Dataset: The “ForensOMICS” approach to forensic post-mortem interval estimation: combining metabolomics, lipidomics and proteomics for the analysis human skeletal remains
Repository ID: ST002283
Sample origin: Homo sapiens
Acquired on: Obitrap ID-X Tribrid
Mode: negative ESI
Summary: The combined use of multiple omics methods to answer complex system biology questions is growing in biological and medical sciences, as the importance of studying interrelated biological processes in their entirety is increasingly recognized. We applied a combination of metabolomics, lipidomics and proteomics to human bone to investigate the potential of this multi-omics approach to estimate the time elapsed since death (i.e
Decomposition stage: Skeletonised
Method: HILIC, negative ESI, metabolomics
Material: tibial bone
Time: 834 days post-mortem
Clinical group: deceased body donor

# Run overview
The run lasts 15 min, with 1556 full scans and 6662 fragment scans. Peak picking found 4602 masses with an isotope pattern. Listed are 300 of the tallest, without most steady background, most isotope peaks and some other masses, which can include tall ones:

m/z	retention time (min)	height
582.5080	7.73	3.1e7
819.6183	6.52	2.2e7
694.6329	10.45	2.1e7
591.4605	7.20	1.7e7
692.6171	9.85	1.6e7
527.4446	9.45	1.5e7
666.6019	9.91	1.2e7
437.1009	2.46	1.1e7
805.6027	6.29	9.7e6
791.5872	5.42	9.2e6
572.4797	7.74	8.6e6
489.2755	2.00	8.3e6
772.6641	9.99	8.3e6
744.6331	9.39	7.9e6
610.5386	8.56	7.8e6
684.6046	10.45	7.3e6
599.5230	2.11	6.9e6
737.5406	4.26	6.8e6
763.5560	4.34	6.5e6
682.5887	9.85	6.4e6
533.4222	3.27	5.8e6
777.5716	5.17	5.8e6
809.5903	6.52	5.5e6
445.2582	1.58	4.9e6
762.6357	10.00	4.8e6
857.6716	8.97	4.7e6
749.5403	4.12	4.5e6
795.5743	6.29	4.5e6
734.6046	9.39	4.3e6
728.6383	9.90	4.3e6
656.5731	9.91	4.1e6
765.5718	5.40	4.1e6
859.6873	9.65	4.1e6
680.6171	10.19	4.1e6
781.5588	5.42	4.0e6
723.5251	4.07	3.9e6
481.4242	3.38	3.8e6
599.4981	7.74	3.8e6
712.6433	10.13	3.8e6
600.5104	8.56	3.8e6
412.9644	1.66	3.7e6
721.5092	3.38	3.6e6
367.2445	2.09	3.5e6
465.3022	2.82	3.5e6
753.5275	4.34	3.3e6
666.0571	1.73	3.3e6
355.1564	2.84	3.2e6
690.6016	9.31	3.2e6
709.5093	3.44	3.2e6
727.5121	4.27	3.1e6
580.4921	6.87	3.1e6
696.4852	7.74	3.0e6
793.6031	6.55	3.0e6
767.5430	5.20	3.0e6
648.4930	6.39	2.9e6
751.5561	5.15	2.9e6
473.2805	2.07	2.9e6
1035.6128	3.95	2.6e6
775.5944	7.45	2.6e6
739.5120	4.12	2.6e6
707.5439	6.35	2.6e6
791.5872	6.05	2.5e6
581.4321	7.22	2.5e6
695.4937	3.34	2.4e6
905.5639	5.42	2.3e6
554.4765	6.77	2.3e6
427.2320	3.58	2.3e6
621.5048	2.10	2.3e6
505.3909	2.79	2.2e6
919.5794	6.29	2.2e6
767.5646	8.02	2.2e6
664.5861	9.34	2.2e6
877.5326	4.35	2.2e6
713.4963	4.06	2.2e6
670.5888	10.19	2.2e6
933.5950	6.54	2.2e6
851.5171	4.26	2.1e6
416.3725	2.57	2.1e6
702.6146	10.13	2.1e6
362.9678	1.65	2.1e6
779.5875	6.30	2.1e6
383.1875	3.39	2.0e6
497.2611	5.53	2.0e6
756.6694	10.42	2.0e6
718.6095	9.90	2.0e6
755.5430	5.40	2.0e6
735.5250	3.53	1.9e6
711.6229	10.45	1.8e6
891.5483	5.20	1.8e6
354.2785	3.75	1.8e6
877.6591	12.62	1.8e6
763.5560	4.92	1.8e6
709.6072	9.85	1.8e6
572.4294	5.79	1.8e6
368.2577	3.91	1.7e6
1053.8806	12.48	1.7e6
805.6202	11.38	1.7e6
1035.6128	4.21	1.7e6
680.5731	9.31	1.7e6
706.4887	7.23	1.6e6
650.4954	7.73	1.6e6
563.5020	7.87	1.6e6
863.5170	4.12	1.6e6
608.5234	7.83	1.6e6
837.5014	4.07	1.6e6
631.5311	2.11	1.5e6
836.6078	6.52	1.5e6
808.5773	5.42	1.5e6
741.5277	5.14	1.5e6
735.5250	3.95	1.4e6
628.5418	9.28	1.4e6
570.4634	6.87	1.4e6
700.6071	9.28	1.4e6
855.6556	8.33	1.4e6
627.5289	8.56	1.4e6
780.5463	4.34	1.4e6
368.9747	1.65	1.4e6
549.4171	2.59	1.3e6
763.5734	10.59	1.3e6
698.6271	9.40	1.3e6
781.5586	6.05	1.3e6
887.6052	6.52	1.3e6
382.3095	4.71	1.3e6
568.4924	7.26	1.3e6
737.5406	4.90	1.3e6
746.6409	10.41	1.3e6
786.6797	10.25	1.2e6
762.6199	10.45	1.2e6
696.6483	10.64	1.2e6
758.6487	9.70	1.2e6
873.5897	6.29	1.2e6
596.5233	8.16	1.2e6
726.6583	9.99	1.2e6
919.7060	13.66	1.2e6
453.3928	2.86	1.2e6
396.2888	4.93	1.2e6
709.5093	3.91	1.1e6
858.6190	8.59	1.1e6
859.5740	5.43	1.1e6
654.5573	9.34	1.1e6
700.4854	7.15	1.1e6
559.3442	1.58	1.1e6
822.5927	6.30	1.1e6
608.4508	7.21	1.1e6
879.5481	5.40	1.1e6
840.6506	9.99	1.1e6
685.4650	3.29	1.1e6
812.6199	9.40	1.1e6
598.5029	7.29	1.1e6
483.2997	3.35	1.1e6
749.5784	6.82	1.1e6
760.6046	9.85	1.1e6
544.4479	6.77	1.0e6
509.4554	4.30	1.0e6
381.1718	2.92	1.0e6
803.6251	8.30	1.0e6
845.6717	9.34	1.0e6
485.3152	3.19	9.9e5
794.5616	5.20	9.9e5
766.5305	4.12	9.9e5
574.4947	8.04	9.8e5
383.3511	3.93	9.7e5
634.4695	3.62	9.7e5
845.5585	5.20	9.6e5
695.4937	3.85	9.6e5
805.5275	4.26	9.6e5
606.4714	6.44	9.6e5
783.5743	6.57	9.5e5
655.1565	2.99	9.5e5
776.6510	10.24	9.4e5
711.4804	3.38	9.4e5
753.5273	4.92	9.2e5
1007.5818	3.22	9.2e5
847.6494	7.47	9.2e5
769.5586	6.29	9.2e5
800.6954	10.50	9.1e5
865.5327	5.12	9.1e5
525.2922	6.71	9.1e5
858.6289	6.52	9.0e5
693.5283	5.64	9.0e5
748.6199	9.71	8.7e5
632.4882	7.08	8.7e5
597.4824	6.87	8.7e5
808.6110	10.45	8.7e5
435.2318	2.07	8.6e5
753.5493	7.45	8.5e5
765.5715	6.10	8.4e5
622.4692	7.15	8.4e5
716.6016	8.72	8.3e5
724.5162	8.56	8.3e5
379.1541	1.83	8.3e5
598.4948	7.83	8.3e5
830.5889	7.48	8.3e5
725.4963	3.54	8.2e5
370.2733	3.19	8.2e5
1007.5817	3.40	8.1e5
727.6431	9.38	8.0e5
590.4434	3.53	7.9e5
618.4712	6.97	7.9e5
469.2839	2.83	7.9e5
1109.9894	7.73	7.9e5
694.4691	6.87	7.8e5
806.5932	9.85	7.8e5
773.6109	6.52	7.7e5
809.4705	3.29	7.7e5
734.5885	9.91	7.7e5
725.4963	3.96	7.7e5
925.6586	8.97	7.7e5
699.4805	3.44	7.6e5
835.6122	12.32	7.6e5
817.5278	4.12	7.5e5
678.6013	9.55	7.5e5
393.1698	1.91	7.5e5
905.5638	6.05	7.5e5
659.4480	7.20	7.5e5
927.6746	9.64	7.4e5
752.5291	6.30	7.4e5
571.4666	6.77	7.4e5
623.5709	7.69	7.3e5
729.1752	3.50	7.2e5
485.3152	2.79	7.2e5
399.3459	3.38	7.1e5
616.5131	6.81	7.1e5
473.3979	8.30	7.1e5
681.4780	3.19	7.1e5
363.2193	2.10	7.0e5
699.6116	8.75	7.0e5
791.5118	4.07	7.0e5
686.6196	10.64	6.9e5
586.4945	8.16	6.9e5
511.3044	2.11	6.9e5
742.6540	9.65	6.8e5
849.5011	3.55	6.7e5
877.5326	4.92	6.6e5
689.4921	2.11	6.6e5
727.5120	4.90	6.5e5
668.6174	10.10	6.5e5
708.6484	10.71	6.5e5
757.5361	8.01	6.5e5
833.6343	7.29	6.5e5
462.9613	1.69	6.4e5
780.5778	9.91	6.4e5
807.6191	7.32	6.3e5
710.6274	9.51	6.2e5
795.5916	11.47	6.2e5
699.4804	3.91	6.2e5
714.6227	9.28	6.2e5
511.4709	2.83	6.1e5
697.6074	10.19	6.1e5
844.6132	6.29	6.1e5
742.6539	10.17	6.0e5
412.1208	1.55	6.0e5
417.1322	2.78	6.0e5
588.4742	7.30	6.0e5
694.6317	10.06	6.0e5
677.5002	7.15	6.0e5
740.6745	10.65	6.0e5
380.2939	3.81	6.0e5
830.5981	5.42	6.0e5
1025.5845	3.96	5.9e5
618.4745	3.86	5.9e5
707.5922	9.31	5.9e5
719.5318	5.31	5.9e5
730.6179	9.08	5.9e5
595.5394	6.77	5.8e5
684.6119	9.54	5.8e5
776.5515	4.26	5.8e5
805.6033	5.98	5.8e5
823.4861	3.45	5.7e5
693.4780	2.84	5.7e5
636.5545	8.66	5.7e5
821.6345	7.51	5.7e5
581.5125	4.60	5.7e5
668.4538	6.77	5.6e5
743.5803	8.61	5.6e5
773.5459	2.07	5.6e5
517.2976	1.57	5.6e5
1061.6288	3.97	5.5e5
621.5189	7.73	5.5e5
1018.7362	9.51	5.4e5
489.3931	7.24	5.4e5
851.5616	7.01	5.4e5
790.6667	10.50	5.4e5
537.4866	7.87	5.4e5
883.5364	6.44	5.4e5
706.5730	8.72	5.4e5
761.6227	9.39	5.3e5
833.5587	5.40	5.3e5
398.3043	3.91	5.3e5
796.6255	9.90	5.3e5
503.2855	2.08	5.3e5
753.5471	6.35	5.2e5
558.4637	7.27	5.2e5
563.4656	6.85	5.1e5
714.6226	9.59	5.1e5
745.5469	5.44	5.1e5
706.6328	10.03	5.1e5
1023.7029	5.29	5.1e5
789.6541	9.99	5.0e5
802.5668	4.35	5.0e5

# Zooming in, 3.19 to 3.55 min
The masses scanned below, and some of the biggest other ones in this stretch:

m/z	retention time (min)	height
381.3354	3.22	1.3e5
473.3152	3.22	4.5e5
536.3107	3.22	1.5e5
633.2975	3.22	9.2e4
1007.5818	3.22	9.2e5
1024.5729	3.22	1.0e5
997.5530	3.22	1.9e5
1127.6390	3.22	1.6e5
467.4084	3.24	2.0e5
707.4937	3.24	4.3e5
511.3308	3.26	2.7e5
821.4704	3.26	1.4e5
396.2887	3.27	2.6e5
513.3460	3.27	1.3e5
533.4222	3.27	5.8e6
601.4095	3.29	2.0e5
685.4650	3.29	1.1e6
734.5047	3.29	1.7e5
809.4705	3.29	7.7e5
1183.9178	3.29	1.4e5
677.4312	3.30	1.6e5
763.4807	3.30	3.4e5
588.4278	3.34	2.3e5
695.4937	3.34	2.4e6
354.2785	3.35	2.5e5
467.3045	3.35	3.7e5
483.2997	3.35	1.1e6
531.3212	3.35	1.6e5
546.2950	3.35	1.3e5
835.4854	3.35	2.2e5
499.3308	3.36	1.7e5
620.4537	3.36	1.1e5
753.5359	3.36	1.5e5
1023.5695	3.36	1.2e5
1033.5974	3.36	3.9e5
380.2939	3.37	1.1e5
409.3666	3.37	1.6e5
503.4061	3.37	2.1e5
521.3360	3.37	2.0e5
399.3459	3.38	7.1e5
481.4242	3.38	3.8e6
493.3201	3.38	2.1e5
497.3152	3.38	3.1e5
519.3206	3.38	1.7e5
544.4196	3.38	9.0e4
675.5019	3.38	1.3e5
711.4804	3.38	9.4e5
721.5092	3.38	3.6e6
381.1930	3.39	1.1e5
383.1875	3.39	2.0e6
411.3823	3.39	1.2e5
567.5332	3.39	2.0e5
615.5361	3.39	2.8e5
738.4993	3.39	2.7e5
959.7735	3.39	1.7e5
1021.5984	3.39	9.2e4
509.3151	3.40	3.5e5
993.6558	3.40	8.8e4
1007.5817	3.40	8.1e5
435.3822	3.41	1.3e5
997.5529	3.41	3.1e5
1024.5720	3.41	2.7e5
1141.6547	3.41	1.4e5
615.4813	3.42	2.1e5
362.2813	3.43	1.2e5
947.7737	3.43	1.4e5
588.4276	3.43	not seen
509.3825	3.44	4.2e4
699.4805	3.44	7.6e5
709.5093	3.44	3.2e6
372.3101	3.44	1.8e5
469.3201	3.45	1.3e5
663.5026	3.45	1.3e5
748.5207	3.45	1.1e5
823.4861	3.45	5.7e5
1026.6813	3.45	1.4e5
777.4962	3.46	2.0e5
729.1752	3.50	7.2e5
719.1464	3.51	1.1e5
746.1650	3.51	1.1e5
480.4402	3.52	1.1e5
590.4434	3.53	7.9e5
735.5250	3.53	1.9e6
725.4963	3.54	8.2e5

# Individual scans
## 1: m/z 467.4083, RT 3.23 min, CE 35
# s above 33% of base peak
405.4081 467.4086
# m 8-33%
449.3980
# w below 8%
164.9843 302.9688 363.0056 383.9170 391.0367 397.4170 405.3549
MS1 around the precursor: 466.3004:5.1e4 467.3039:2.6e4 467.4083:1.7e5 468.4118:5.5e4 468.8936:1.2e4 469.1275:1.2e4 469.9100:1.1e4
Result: Tentative composition C29H55O4-.
Peak assignments: 467.4086: C29H55O4- (precursor); 449.3980: C29H53O3- (loss of H2O); 405.4081: C28H53O- (loss of CH2O3)
Candidates for C29H56O4 [M-H]-, with the chance of each: 2,2,3,3-tetramethylpentacosanedioic acid, CC(C)(CCCCCCCCCCCCCCCCCCCCCC(=O)O)C(C)(C)C(=O)O: 0.08; nonacosanedioic acid, O=C(O)CCCCCCCCCCCCCCCCCCCCCCCCCCCC(=O)O: 0.04; none of these: 0.88

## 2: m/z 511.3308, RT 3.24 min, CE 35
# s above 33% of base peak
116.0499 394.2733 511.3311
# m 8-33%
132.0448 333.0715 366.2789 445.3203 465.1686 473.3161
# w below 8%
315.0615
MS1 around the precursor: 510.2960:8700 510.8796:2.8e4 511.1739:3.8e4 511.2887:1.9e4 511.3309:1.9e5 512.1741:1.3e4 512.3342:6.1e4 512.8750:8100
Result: Tentative composition C34H43N2O2-.
Peak assignments: 511.3311: C34H43N2O2- (precursor); 473.3161: C31H41N2O2- (loss of C3H2); 445.3203: C30H41N2O- (loss of C4H2O); 394.2733: C26H36NO2-; 366.2789: C25H36NO-; 132.0448: C8H6NO-; 116.0499: C8H6N-

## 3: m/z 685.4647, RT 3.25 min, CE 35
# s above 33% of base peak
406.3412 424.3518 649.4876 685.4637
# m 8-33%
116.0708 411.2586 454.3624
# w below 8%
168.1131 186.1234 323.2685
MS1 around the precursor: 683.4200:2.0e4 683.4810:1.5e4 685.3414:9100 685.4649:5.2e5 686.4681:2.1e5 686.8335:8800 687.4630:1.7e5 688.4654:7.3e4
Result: Neutral losses: HCl to 649.4876. No formula scored well. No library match.

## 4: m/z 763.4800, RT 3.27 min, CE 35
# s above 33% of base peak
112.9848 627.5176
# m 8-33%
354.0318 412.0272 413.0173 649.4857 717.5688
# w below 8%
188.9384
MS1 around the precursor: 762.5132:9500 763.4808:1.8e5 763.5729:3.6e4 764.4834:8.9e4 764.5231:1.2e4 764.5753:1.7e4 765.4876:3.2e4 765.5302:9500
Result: Tentative composition C38H68N4NaO10-. This ion alone may not settle the call.
Peak assignments: 112.9848: C2H2NaO4-

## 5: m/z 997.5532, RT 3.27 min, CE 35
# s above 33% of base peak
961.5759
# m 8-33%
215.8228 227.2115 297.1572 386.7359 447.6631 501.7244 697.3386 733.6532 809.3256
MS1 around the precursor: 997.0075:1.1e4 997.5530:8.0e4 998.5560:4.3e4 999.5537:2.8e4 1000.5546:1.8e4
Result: Neutral losses: HCl to 961.5759. No formula scored well. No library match.

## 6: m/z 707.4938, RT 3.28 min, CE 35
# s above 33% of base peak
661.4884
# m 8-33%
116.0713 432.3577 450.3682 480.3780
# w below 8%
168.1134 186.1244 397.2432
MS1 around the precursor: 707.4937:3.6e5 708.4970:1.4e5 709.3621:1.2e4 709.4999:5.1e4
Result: Neutral losses: CH2O2 to 661.4884. Tentative formulas, best first: C38H67N4O8-, score 0.39. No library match.

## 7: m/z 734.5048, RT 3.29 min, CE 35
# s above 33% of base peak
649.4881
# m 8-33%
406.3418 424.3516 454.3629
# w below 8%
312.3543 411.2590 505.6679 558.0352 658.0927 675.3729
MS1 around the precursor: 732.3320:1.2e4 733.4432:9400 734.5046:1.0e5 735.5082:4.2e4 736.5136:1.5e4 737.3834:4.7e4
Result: Tentative formulas, best first: C38H72NO12-, score 0.14. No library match.

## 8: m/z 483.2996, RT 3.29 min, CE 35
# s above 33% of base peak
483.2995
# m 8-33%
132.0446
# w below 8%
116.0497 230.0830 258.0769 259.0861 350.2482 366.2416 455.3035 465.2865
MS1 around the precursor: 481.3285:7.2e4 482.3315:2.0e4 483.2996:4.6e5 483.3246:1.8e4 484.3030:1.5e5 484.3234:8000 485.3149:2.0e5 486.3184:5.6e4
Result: Neutral losses: H2O to 465.2865, CO to 455.3035. Tentative formulas, best first: C32H39N2O2-, score 0.71. Top candidate: [M-H]- of C32H40N2O2. If C32H39N2O2-: fragment formulas: 465.2865 C32H37N2O-, 455.3035 C31H39N2O-, 366.2416 C24H32NO2-, 350.2482 C24H32NO-, 259.0861 C17H11N2O-, 132.0446 C8H6NO-, 116.0497 C8H6N-. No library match.

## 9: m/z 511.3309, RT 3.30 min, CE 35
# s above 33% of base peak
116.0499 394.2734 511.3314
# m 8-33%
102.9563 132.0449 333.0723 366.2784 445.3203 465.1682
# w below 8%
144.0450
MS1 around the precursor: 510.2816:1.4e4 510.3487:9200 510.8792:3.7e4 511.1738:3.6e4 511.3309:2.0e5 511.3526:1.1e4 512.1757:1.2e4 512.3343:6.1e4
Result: Tentative composition C34H43N2O2-.
Peak assignments: 511.3314: C34H43N2O2- (precursor); 445.3203: C30H41N2O- (loss of C4H2O); 394.2734: C26H36NO2-; 366.2784: C25H36NO-; 144.0450: C9H6NO-; 132.0449: C8H6NO-; 116.0499: C8H6N-

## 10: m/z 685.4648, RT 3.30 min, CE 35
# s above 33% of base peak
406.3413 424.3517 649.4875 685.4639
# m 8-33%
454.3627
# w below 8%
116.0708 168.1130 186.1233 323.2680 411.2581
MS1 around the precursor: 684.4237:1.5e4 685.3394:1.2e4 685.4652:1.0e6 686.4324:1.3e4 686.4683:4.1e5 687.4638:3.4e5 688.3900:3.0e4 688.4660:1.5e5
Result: Neutral losses: HCl to 649.4875. No formula scored well. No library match.

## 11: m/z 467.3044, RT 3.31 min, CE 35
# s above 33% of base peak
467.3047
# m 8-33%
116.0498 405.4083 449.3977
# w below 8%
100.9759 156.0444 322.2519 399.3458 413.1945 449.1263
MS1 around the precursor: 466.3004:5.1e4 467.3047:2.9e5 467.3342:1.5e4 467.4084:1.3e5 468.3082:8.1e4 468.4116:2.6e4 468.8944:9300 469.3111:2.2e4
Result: Tentative composition C32H39N2O-. This ion alone may not settle the call.

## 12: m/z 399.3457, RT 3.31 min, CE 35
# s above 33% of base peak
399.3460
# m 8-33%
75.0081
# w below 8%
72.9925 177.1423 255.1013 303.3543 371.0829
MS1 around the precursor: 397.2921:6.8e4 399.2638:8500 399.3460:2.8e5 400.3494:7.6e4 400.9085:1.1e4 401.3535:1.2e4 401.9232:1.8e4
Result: Ion formula C24H47O4-; adduct and structure open. This scan alone may not settle the call.
Peak assignments: 399.3460: C24H47O4- (precursor); 75.0081: C2H3O3-; 72.9925: C2HO3-

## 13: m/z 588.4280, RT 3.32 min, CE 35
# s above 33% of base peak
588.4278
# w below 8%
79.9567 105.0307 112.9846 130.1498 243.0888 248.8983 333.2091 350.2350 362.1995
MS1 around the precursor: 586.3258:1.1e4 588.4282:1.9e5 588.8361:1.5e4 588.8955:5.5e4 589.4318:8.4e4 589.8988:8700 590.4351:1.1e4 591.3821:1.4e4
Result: Ion C32H62NO6S-, likely [M-H]- of C32H63NO6S; structure open. Likely class: Fatty Acyls. This scan alone may not settle the call.
Peak assignments: 588.4278: C32H62NO6S- (precursor); 362.1995: C17H32NO5S-; 350.2350: C17H36NO4S-; 333.2091: C17H33O4S-

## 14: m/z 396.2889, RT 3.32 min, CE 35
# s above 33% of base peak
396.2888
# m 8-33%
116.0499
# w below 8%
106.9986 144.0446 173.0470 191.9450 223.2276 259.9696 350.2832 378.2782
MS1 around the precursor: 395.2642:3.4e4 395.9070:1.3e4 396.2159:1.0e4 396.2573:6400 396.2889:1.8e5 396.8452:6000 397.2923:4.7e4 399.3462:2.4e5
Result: Neutral losses: H2O to 378.2782, CH2O2 to 350.2832. Tentative formulas, best first: C26H38NO2-, score 0.75; C21H38N3O4-, score 0.16. If C26H38NO2-: assigned ions: 378.2782 C26H36NO-, 350.2832 C25H36N-, 144.0446 C9H6NO-, 116.0499 C8H6N-. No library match.

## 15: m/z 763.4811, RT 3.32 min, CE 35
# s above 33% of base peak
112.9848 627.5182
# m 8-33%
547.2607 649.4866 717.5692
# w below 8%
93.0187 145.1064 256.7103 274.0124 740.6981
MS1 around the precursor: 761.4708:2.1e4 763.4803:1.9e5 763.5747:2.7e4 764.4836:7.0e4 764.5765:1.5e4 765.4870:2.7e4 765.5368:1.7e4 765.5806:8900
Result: Tentative composition C38H68N4NaO10-. This ion alone may not settle the call.
Peak assignments: 547.2607: C26H40N2NaO9-; 112.9848: C2H2NaO4-

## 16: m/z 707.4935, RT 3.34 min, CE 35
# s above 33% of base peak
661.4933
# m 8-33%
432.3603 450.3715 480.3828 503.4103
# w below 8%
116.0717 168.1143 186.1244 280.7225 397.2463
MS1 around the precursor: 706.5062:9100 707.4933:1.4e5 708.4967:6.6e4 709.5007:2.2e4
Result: Tentative formulas, best first: C38H67N4O8-, score 0.08. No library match.

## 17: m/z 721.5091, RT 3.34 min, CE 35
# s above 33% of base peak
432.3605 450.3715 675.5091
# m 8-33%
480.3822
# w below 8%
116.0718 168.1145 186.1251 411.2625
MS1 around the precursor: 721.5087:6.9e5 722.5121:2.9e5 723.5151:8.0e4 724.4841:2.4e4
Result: Tentative composition C39H69N4O8-.
Peak assignments: 675.5091: C38H67N4O6- (loss of CH2O2); 432.3605: C26H46N3O2-; 411.2625: C20H35N4O5-; 186.1251: C8H16N3O2-; 168.1145: C8H14N3O-; 116.0718: C5H10NO2-

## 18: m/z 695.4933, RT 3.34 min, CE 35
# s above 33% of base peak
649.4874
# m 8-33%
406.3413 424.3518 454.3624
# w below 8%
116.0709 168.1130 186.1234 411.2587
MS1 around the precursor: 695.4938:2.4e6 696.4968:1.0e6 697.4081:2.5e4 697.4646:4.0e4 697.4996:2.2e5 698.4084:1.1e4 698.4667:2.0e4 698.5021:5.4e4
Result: Ion formula C37H67N4O8-; adduct and structure open.
Peak assignments: 649.4874: C36H65N4O6- (loss of CH2O2); 454.3624: C25H48N3O4-; 424.3518: C24H46N3O3-; 411.2587: C20H35N4O5-; 406.3413: C24H44N3O2-; 186.1234: C8H16N3O2-; 168.1130: C8H14N3O-; 116.0709: C5H10NO2-

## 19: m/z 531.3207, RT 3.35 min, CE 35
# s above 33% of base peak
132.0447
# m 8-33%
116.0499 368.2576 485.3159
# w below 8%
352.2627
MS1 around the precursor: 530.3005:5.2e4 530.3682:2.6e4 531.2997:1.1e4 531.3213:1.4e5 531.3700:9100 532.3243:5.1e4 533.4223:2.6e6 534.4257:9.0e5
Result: Ion formula C33H43N2O4-; adduct and structure open. Likely class: Indoles and derivatives. This ion alone may not settle the call.
Peak assignments: 485.3159: C32H41N2O2- (loss of CH2O2); 368.2576: C24H34NO2-; 352.2627: C24H34NO-; 132.0447: C8H6NO-; 116.0499: C8H6N-

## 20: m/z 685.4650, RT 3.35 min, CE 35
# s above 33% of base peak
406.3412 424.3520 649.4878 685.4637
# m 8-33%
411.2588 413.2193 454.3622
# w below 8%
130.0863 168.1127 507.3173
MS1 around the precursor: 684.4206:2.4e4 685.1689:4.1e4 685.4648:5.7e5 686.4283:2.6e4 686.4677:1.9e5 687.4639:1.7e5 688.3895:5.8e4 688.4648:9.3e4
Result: Neutral losses: HCl to 649.4878. No formula scored well. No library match.

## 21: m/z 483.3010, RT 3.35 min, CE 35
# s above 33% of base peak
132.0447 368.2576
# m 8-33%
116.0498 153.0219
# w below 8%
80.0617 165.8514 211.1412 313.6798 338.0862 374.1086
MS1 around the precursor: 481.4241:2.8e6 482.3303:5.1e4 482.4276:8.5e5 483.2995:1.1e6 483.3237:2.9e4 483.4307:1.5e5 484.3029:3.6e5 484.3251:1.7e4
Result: Tentative formulas, best first: C32H39N2O2-, score 0.30. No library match.

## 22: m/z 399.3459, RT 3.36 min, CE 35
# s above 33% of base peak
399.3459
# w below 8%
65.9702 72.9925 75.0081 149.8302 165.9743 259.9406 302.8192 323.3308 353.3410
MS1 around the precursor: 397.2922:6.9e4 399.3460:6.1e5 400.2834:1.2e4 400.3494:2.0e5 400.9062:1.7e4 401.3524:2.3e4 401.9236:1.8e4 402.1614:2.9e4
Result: Ion formula C24H47O4-; adduct and structure open.
Peak assignments: 399.3459: C24H47O4- (precursor); 353.3410: C23H45O2- (loss of CH2O2); 323.3308: C22H43O- (loss of C2H4O3); 75.0081: C2H3O3-; 72.9925: C2HO3-

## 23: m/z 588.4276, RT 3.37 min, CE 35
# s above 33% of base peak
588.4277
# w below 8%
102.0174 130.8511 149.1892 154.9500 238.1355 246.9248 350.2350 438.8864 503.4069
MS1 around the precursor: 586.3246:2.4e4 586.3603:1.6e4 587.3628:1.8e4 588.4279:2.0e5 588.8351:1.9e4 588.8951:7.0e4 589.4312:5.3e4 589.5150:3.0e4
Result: Ion formula C32H62NO6S-; adduct and structure open. This scan alone may not settle the call.

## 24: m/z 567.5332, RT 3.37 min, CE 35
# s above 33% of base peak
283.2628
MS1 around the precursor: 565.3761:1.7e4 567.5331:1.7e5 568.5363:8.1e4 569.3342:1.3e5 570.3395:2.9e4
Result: Tentative composition C36H71O4-.
Peak assignments: 283.2628: C18H35O2-

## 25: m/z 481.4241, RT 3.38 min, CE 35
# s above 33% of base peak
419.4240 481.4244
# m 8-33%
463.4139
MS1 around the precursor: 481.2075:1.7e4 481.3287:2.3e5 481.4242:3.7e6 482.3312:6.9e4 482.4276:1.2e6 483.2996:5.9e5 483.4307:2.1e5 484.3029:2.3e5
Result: Ion C30H57O4-, likely [M-H]- of C30H58O4; structure open. Likely class: Fatty Acyls.
Peak assignments: 481.4244: C30H57O4- (precursor); 463.4139: C30H55O3- (loss of H2O); 419.4240: C29H55O- (loss of CH2O3)

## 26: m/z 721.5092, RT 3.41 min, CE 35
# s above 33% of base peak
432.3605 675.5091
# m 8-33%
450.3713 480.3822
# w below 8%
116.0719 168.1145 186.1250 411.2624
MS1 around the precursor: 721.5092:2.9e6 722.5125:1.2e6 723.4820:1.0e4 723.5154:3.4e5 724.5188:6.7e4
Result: Tentative composition C39H69N4O8-.
Peak assignments: 675.5091: C38H67N4O6- (loss of CH2O2); 432.3605: C26H46N3O2-; 411.2624: C20H35N4O5-; 186.1250: C8H16N3O2-; 168.1145: C8H14N3O-; 116.0719: C5H10NO2-

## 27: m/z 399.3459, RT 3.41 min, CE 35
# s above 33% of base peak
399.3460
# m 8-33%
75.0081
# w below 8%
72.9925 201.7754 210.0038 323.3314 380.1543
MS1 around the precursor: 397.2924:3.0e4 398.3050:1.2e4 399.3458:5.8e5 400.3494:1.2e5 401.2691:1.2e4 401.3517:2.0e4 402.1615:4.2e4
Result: Ion formula C24H47O4-; adduct and structure open. This scan alone may not settle the call.
Peak assignments: 399.3460: C24H47O4- (precursor); 323.3314: C22H43O- (loss of C2H4O3); 75.0081: C2H3O3-; 72.9925: C2HO3-

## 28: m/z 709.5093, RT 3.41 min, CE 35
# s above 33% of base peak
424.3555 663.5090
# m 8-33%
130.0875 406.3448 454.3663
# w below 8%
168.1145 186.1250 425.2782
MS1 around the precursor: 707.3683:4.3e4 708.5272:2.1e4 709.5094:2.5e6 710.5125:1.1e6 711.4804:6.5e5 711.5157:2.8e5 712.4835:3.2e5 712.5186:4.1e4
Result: Tentative composition C38H69N4O8-.
Peak assignments: 663.5090: C37H67N4O6- (loss of CH2O2); 425.2782: C21H37N4O5-; 406.3448: C24H44N3O2-; 186.1250: C8H16N3O2-; 168.1145: C8H14N3O-; 130.0875: C6H12NO2-

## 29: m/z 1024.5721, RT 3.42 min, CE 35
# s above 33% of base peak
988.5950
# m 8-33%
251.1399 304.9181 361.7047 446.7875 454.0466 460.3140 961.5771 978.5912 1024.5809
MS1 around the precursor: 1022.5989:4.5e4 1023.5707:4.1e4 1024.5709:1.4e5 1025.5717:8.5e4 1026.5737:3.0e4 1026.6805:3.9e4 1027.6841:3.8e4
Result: Neutral losses: HCl to 988.5950. No formula scored well. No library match.

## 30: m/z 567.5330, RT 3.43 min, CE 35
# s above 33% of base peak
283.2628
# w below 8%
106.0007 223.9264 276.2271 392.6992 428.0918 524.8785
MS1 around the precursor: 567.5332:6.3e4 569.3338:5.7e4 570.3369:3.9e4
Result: Tentative composition C36H71O4-.
Peak assignments: 283.2628: C18H35O2-

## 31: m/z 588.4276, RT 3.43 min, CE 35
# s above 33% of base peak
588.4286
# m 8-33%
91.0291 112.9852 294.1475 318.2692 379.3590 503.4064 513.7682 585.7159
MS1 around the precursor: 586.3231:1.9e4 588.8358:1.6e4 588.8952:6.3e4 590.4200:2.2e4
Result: Ion formula C32H62NO6S-; adduct and structure open. This scan alone may not settle the call.

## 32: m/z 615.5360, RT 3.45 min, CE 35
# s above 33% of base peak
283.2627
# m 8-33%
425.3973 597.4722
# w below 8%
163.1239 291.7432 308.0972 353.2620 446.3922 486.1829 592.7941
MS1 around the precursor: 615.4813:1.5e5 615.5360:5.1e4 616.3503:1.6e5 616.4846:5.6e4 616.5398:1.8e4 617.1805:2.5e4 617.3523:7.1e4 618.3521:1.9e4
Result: Tentative composition C40H71O4-. This scan alone may not settle the call. The spectrum may be mixed.
Peak assignments: 425.3973: C27H53O3-; 283.2627: C18H35O2-

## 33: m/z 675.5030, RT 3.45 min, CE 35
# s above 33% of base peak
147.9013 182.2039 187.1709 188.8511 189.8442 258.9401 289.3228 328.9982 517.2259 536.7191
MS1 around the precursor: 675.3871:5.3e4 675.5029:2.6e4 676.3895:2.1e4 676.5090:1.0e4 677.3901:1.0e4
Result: Comes out with scan 17, and the two masses fit one molecule, C38H68N4O6, as [M+HCOO]- there and [M-H]- here. That would make the ion C38H67N4O6-.

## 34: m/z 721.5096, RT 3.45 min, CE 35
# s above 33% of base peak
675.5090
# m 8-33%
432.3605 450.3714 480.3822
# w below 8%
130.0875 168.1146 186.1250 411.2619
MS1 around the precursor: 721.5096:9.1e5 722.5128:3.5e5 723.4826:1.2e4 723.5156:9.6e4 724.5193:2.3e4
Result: Tentative composition C39H69N4O8-.
Peak assignments: 675.5090: C38H67N4O6- (loss of CH2O2); 432.3605: C26H46N3O2-; 411.2619: C20H35N4O5-; 186.1250: C8H16N3O2-; 168.1146: C8H14N3O-; 130.0875: C6H12NO2-

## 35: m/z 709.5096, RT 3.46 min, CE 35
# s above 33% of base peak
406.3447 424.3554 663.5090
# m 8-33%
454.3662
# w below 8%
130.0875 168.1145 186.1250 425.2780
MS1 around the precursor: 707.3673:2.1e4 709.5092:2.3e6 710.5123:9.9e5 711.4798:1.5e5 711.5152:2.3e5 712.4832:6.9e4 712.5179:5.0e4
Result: Tentative composition C38H69N4O8-.
Peak assignments: 663.5090: C37H67N4O6- (loss of CH2O2); 425.2780: C21H37N4O5-; 406.3447: C24H44N3O2-; 186.1250: C8H16N3O2-; 168.1145: C8H14N3O-; 130.0875: C6H12NO2-

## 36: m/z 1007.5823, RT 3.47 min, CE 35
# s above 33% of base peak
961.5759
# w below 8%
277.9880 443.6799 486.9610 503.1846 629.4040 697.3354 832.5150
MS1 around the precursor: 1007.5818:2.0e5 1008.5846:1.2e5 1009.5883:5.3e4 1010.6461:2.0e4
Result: Tentative composition C57H79N6O10-.
Peak assignments: 961.5759: C56H77N6O8- (loss of CH2O2); 277.9880: C6H4N3O10-

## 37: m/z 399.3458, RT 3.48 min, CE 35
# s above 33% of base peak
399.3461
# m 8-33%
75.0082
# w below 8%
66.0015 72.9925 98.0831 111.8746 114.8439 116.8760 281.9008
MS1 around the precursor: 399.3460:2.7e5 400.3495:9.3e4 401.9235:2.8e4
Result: Ion formula C24H47O4-; adduct and structure open. This scan alone may not settle the call.

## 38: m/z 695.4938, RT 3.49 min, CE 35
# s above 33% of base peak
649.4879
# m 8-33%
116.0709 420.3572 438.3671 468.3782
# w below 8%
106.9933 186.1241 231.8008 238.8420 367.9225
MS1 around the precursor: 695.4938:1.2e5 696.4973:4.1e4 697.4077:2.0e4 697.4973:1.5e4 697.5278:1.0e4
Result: Tentative composition C37H67N4O8-. This scan alone may not settle the call.
Peak assignments: 649.4879: C36H65N4O6- (loss of CH2O2); 468.3782: C26H50N3O4-; 438.3671: C25H48N3O3-; 420.3572: C25H46N3O2-; 186.1241: C8H16N3O2-; 116.0709: C5H10NO2-

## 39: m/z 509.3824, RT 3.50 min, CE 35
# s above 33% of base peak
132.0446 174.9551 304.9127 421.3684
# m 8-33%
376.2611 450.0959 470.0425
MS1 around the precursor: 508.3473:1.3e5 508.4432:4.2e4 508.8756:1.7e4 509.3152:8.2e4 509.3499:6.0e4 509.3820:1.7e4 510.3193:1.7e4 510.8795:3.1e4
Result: Ion formula C30H53O6-; adduct and structure open. This scan alone may not settle the call. The spectrum may be mixed.

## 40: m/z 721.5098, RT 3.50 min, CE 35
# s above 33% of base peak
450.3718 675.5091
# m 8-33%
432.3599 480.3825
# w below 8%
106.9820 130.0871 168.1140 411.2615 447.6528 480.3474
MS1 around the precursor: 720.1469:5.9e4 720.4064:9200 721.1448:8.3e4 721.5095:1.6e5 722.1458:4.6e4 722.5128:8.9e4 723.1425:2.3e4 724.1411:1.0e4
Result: Tentative composition C39H69N4O8-.
Peak assignments: 675.5091: C38H67N4O6- (loss of CH2O2); 432.3599: C26H46N3O2-; 411.2615: C20H35N4O5-; 168.1140: C8H14N3O-; 130.0871: C6H12NO2-

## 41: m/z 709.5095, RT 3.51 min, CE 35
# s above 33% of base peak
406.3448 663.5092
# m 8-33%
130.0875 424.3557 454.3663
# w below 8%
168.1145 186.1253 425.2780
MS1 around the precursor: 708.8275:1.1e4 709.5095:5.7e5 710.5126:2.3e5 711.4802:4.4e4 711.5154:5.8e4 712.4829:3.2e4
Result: Tentative composition C38H69N4O8-.
Peak assignments: 663.5092: C37H67N4O6- (loss of CH2O2); 425.2780: C21H37N4O5-; 406.3448: C24H44N3O2-; 168.1145: C8H14N3O-; 130.0875: C6H12NO2-

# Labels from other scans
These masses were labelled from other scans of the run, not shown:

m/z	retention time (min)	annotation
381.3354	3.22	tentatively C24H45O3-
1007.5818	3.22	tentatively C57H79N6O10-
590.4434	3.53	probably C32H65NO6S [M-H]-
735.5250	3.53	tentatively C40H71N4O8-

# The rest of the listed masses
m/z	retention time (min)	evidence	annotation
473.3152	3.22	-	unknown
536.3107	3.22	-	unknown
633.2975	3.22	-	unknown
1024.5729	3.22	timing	probably [M+NO3]- of the molecule that gives 1007.5818 (tentatively C56H78N6O8)
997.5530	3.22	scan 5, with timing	probably [M+Cl]- of the molecule that gives 1007.5818 (tentatively C56H78N6O8)
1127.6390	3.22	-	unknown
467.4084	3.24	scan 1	tentatively C29H55O4-
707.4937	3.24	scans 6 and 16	unknown
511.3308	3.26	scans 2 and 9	tentatively C34H43N2O2-
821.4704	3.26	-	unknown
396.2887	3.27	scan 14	unknown
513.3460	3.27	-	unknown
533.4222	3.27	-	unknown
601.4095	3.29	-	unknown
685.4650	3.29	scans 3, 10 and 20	unknown
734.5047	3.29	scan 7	unknown
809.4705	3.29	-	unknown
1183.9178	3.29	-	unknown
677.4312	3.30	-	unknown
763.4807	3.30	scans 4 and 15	tentatively C38H68N4NaO10-
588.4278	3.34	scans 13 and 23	probably C32H63NO6S [M-H]-
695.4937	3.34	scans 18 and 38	C37H67N4O8-
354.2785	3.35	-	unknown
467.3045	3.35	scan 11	tentatively C32H39N2O-
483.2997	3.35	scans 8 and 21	unknown
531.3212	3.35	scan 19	probably C33H43N2O4-
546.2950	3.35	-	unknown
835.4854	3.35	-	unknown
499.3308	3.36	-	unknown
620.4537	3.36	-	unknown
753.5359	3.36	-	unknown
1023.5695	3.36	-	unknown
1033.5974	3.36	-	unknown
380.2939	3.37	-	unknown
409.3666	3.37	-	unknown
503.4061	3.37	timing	probably [M+Na-2H]- of the molecule that gives 481.4242 (C30H58O4)
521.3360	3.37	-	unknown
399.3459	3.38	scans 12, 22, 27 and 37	probably C24H47O4-
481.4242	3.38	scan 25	probably C30H58O4 [M-H]-
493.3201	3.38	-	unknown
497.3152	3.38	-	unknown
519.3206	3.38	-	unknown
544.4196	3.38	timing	probably [M+NO3]- of the molecule that gives 481.4242 (C30H58O4)
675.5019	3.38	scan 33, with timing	probably [M-H]- of the molecule that gives 721.5092 (tentatively C38H68N4O6)
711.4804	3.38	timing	probably [M+Cl]- of the molecule that gives 721.5092 (tentatively C38H68N4O6)
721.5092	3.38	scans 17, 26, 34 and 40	tentatively C39H69N4O8-, which with 675.5019, 711.4804 and 738.4993 fits [M+HCOO]- of C38H68N4O6
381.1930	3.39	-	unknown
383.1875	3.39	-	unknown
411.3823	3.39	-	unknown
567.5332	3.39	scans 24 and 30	tentatively C36H71O4-
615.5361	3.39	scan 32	tentatively C40H71O4- (the spectrum may be mixed)
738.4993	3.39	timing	probably [M+NO3]- of the molecule that gives 721.5092 (tentatively C38H68N4O6)
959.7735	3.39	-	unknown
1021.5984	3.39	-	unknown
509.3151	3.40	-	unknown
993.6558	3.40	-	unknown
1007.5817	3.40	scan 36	tentatively C57H79N6O10-, which with 997.5529 and 1024.5720 fits [M+HCOO]- of C56H78N6O8
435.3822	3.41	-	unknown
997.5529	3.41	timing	probably [M+Cl]- of the molecule that gives 1007.5817 (tentatively C56H78N6O8)
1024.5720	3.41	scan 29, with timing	probably [M+NO3]- of the molecule that gives 1007.5817 (tentatively C56H78N6O8)
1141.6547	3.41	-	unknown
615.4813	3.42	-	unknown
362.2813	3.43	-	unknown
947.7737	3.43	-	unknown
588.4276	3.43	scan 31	probably C32H62NO6S- (not in the survey scan, so doubtful)
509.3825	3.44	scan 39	probably C30H53O6- (the spectrum may be mixed)
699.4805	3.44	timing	probably [M+Cl]- of the molecule that gives 709.5093 (tentatively C37H68N4O6)
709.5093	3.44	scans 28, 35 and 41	tentatively C38H69N4O8-, which with 663.5026, 699.4805 and 777.4962 fits [M+HCOO]- of C37H68N4O6
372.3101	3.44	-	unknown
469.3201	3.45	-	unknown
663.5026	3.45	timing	probably [M-H]- of the molecule that gives 709.5093 (tentatively C37H68N4O6)
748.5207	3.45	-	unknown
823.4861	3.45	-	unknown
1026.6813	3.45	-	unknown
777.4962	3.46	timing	probably [M+HCOO+HCOONa]- of the molecule that gives 709.5093 (tentatively C37H68N4O6)
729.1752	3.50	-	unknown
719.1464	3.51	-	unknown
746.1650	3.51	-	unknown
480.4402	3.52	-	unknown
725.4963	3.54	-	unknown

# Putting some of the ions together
- At 3.22 min, 3 masses probably come from one molecule, C56H78N6O8: 1007.5818 [M+HCOO]-, 997.5530 [M+Cl]- and 1024.5729 [M+NO3]-.
- At 3.38 min, 3 masses probably come from one molecule, C30H58O4: 481.4242 [M-H]-, 544.4196 [M+NO3]- and 503.4061 [M+Na-2H]-.
- At 3.38 min, 4 masses probably come from one molecule, C38H68N4O6: 721.5092 [M+HCOO]-, 675.5019 [M-H]-, 711.4804 [M+Cl]- and 738.4993 [M+NO3]-.
- At 3.40 min, 3 masses probably come from one molecule, C56H78N6O8: 1007.5817 [M+HCOO]-, 997.5529 [M+Cl]- and 1024.5720 [M+NO3]-.
- At 3.44 min, 4 masses probably come from one molecule, C37H68N4O6: 709.5093 [M+HCOO]-, 663.5026 [M-H]-, 699.4805 [M+Cl]- and 777.4962 [M+HCOO+HCOONa]-.